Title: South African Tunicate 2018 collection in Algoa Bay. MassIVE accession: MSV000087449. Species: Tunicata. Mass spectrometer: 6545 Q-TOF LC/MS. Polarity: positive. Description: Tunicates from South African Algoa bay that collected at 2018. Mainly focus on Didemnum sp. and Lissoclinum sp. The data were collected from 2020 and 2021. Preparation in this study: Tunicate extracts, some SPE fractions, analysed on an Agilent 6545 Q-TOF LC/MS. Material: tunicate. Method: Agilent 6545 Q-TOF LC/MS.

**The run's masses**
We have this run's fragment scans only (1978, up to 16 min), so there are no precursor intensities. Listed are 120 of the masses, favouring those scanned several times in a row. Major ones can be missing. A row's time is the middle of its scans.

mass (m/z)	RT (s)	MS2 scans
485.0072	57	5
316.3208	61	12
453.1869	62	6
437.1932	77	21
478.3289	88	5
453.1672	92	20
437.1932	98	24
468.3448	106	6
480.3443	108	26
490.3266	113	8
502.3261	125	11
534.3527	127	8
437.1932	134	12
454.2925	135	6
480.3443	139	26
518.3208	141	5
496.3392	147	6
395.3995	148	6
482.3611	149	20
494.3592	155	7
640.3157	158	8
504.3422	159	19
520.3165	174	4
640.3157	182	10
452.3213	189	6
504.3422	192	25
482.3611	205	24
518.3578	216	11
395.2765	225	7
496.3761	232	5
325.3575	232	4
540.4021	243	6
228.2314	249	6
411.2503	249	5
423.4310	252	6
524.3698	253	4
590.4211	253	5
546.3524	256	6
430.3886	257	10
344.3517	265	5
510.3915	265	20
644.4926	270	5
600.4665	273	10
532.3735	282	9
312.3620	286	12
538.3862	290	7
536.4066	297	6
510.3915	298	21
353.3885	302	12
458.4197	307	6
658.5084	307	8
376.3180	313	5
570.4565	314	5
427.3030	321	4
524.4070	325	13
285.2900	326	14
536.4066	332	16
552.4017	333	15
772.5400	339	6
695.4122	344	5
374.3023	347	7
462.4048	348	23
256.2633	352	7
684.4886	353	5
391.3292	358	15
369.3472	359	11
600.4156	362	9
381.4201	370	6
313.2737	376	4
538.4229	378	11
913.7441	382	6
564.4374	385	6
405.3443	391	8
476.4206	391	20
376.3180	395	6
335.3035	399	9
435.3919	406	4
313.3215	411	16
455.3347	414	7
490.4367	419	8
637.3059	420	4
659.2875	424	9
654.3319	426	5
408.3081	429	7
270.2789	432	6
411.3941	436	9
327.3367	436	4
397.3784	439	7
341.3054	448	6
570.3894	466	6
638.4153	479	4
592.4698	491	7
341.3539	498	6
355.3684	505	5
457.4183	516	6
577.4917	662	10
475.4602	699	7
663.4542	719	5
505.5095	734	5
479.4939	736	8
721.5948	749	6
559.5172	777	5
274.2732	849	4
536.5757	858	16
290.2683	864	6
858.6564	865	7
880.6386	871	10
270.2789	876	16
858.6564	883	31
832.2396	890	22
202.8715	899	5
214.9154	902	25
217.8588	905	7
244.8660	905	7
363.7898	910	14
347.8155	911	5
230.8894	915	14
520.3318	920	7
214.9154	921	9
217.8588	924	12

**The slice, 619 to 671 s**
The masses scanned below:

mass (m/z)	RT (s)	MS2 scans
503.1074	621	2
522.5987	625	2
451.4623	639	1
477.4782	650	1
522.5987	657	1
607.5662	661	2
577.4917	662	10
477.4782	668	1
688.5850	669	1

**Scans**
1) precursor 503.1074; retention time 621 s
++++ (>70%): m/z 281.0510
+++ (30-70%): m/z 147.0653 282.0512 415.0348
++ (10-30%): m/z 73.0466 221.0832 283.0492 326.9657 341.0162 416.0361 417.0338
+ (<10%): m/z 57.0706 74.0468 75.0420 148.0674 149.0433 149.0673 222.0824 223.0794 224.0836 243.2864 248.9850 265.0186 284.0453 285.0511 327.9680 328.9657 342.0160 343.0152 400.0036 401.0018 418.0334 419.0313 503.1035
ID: Likely siloxane background ion. Estimated probability 0.95.

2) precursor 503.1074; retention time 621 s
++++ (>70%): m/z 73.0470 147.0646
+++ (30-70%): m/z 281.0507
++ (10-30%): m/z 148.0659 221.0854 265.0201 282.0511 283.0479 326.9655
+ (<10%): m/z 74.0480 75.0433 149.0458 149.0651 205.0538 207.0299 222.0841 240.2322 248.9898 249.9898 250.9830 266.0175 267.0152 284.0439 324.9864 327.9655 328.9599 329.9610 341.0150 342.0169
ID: Likely siloxane background ion. Estimated probability 0.95.

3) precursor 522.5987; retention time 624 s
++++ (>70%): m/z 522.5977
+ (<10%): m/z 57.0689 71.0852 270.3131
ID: Ion formula C36H76N+; adduct and structure open. Estimated probability 0.95. Class: Organonitrogen compounds.
Assigned peaks: m/z 522.5977 C36H76N+ precursor; m/z 270.3131 C18H40N+; m/z 71.0852 C5H11+; m/z 57.0689 C4H9+

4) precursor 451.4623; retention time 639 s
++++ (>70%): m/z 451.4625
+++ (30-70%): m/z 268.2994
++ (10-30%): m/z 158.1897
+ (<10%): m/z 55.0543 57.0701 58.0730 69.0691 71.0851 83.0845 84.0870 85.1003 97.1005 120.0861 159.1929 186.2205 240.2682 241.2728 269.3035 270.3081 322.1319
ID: C29H59N2O+; most likely C29H58N2O as [M+H]+. No structure assigned. Estimated probability 0.91.
Chance of each structure for C29H58N2O [M+H]+: CCCCCCCCC=CCCCCCCCCNC(=O)NCCCCCCCCCC (in silico): 22%; none of these: 78%
Assigned peaks: m/z 451.4625 C29H59N2O+ precursor; m/z 268.2994 C18H38N+ (loss of C11H21NO); m/z 240.2682 C16H34N+; m/z 186.2205 C12H28N+; m/z 158.1897 C10H24N+; m/z 97.1005 C7H13+; m/z 85.1003 C6H13+; m/z 83.0845 C6H11+; m/z 71.0851 C5H11+; m/z 69.0691 C5H9+; m/z 57.0701 C4H9+; m/z 55.0543 C4H7+

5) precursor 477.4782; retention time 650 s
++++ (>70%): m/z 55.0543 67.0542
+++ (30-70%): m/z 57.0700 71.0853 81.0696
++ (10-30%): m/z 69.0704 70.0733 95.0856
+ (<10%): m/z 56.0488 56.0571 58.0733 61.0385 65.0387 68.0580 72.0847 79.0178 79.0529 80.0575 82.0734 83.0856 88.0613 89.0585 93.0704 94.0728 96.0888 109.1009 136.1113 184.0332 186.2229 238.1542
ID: Best ion formula, uncertain: C31H61N2O+. Estimated probability 0.72.
Assigned peaks: m/z 109.1009 C8H13+; m/z 95.0856 C7H11+; m/z 93.0704 C7H9+; m/z 81.0696 C6H9+; m/z 79.0529 C6H7+; m/z 71.0853 C5H11+; m/z 69.0704 C5H9+; m/z 67.0542 C5H7+; m/z 65.0387 C5H5+; m/z 57.0700 C4H9+; m/z 55.0543 C4H7+

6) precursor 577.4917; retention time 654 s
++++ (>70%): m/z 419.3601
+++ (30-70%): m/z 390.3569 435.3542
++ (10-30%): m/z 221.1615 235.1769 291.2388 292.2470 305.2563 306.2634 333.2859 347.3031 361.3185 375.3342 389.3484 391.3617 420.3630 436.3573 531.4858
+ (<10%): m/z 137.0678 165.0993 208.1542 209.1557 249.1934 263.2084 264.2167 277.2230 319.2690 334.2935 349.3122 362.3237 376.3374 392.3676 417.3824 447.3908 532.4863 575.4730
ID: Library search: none. Ranked ion formulas (unconfirmed): C35H65N2O4+ 0.19. Precursor loses CH2O2 to 531.4858.

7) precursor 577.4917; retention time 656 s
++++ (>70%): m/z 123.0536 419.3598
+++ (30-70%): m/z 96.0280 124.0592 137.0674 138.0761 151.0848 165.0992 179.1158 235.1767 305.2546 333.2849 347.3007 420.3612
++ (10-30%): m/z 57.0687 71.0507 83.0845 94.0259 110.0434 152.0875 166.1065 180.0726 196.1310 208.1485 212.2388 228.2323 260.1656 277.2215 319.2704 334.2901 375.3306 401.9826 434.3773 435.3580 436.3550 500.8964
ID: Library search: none. No confident formula. By mass alone: 83.0845 C6H11+.

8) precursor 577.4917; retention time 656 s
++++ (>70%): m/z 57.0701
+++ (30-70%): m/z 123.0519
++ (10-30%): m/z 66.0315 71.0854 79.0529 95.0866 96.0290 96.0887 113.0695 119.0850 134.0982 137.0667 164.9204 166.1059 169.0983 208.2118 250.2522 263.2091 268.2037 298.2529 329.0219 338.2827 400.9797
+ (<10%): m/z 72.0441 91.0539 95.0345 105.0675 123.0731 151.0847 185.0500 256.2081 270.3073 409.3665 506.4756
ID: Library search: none. Ranked ion formulas (unconfirmed): C35H65N2O4+ 0.10. By mass alone: 119.0850 C9H11+, 95.0345 C3H3N4+, 91.0539 C7H7+, 71.0854 C5H11+, 57.0701 C4H9+.

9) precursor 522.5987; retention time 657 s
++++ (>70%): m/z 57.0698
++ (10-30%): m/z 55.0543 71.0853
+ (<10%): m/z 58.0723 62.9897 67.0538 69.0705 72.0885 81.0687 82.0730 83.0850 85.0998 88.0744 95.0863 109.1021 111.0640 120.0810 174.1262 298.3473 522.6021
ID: Ion formula C36H76N+; adduct and structure open. Estimated probability 0.99. Class: Organonitrogen compounds.
Assigned peaks: m/z 85.0998 C6H13+; m/z 71.0853 C5H11+; m/z 69.0705 C5H9+; m/z 57.0698 C4H9+; m/z 55.0543 C4H7+

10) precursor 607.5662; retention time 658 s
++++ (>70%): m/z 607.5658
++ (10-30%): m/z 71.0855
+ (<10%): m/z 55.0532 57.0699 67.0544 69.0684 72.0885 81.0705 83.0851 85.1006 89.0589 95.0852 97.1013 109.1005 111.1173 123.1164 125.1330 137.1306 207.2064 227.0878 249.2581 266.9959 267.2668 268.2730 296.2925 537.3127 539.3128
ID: C39H75O4+; most likely C39H76O5 as [M+H-H2O]+. No structure assigned. Estimated probability 0.87. Class: Glycerolipids.
Assigned peaks: m/z 607.5658 C39H75O4+ precursor; m/z 267.2668 C18H35O+; m/z 123.1164 C9H15+; m/z 111.1173 C8H15+; m/z 109.1005 C8H13+; m/z 97.1013 C7H13+; m/z 95.0852 C7H11+; m/z 85.1006 C6H13+; m/z 83.0851 C6H11+; m/z 71.0855 C5H11+; m/z 67.0544 C5H7+; m/z 57.0699 C4H9+; m/z 55.0532 C4H7+

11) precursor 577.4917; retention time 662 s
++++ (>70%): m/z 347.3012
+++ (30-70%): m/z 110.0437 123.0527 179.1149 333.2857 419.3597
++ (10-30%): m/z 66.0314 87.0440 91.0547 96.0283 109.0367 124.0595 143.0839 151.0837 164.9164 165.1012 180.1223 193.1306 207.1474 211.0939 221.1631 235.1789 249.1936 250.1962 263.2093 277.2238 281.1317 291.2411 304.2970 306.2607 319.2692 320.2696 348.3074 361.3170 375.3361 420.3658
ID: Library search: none. Ranked ion formulas (unconfirmed): C35H65N2O4+ 0.16. By mass alone: 87.0440 C4H7O2+.

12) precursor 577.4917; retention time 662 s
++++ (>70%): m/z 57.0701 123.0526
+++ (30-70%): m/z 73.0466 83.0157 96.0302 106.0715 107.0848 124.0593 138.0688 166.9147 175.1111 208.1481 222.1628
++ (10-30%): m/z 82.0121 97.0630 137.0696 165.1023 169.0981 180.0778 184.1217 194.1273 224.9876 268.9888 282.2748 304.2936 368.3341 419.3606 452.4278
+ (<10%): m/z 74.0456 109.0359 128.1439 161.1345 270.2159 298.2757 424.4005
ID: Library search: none. No confident formula. By mass alone: 107.0848 C8H11+, 57.0701 C4H9+.

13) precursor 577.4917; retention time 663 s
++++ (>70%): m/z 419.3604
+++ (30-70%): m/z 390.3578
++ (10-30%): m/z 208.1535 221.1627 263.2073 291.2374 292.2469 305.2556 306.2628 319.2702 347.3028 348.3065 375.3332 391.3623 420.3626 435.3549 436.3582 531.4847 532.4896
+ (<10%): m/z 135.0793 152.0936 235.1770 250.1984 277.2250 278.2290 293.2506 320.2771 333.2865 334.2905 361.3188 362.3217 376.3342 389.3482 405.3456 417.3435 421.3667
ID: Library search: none. Ranked ion formulas (unconfirmed): C35H65N2O4+ 0.16. Precursor loses CH2O2 to 531.4847.

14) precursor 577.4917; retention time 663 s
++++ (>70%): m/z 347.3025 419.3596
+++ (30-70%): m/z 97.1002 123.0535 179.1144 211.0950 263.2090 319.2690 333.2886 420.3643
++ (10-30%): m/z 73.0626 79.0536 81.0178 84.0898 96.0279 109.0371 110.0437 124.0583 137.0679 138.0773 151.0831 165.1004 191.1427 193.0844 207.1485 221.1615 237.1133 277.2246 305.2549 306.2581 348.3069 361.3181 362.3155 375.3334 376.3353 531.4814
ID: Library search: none. No confident formula. By mass alone: 97.1002 C7H13+, 79.0536 C6H7+.

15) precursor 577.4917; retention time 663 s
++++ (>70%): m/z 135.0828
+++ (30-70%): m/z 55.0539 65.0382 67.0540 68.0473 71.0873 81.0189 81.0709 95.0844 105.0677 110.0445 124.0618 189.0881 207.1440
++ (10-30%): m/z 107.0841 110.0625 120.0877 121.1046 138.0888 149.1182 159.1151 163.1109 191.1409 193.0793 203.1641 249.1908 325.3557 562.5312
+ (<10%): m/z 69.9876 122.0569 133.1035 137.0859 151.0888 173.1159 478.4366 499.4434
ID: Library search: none. No confident formula. By mass alone: 163.1109 C11H15O+, 95.0844 C7H11+, 67.0540 C5H7+, 65.0382 C5H5+, 55.0539 C4H7+.

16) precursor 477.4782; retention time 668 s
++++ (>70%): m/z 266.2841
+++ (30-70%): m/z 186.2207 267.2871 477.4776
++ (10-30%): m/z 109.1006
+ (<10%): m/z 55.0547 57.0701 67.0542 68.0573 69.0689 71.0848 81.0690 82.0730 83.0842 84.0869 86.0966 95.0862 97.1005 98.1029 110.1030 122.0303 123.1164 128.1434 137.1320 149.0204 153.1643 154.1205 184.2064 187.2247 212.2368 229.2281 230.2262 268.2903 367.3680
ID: C31H61N2O+; most likely C31H60N2O as [M+H]+. No structure assigned. Estimated probability 0.88.
Chance of each structure for C31H60N2O [M+H]+: CCCCCC=CCC=CCCCCCCCCNC(=O)NCCCCCCCCCCCC (in silico): 19%; none of these: 81%
Assigned peaks: m/z 477.4776 C31H61N2O+ precursor; m/z 266.2841 C18H36N+; m/z 186.2207 C12H28N+; m/z 123.1164 C9H15+; m/z 109.1006 C8H13+; m/z 97.1005 C7H13+; m/z 83.0842 C6H11+; m/z 67.0542 C5H7+; m/z 57.0701 C4H9+; m/z 55.0547 C4H7+

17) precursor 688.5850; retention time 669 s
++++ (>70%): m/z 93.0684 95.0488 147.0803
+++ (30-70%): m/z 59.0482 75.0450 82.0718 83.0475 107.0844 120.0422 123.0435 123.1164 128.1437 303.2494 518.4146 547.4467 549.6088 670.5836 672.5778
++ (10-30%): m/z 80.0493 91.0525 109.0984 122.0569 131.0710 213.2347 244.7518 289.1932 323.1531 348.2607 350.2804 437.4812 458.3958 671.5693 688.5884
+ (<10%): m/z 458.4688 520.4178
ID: Best ion formula, uncertain: C43H78NO5+. A better scan would help confirm this.

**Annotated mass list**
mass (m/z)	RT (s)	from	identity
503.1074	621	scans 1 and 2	probably a siloxane background ion
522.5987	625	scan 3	C36H76N+
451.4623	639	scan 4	probably C29H58N2O [M+H]+
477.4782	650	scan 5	tentatively C31H61N2O+
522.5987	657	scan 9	C36H76N+
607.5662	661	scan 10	probably C39H76O5 [M+H-H2O]+
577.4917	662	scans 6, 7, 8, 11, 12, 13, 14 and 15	no label
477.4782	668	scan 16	probably C31H60N2O [M+H]+
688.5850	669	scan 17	tentatively C43H78NO5+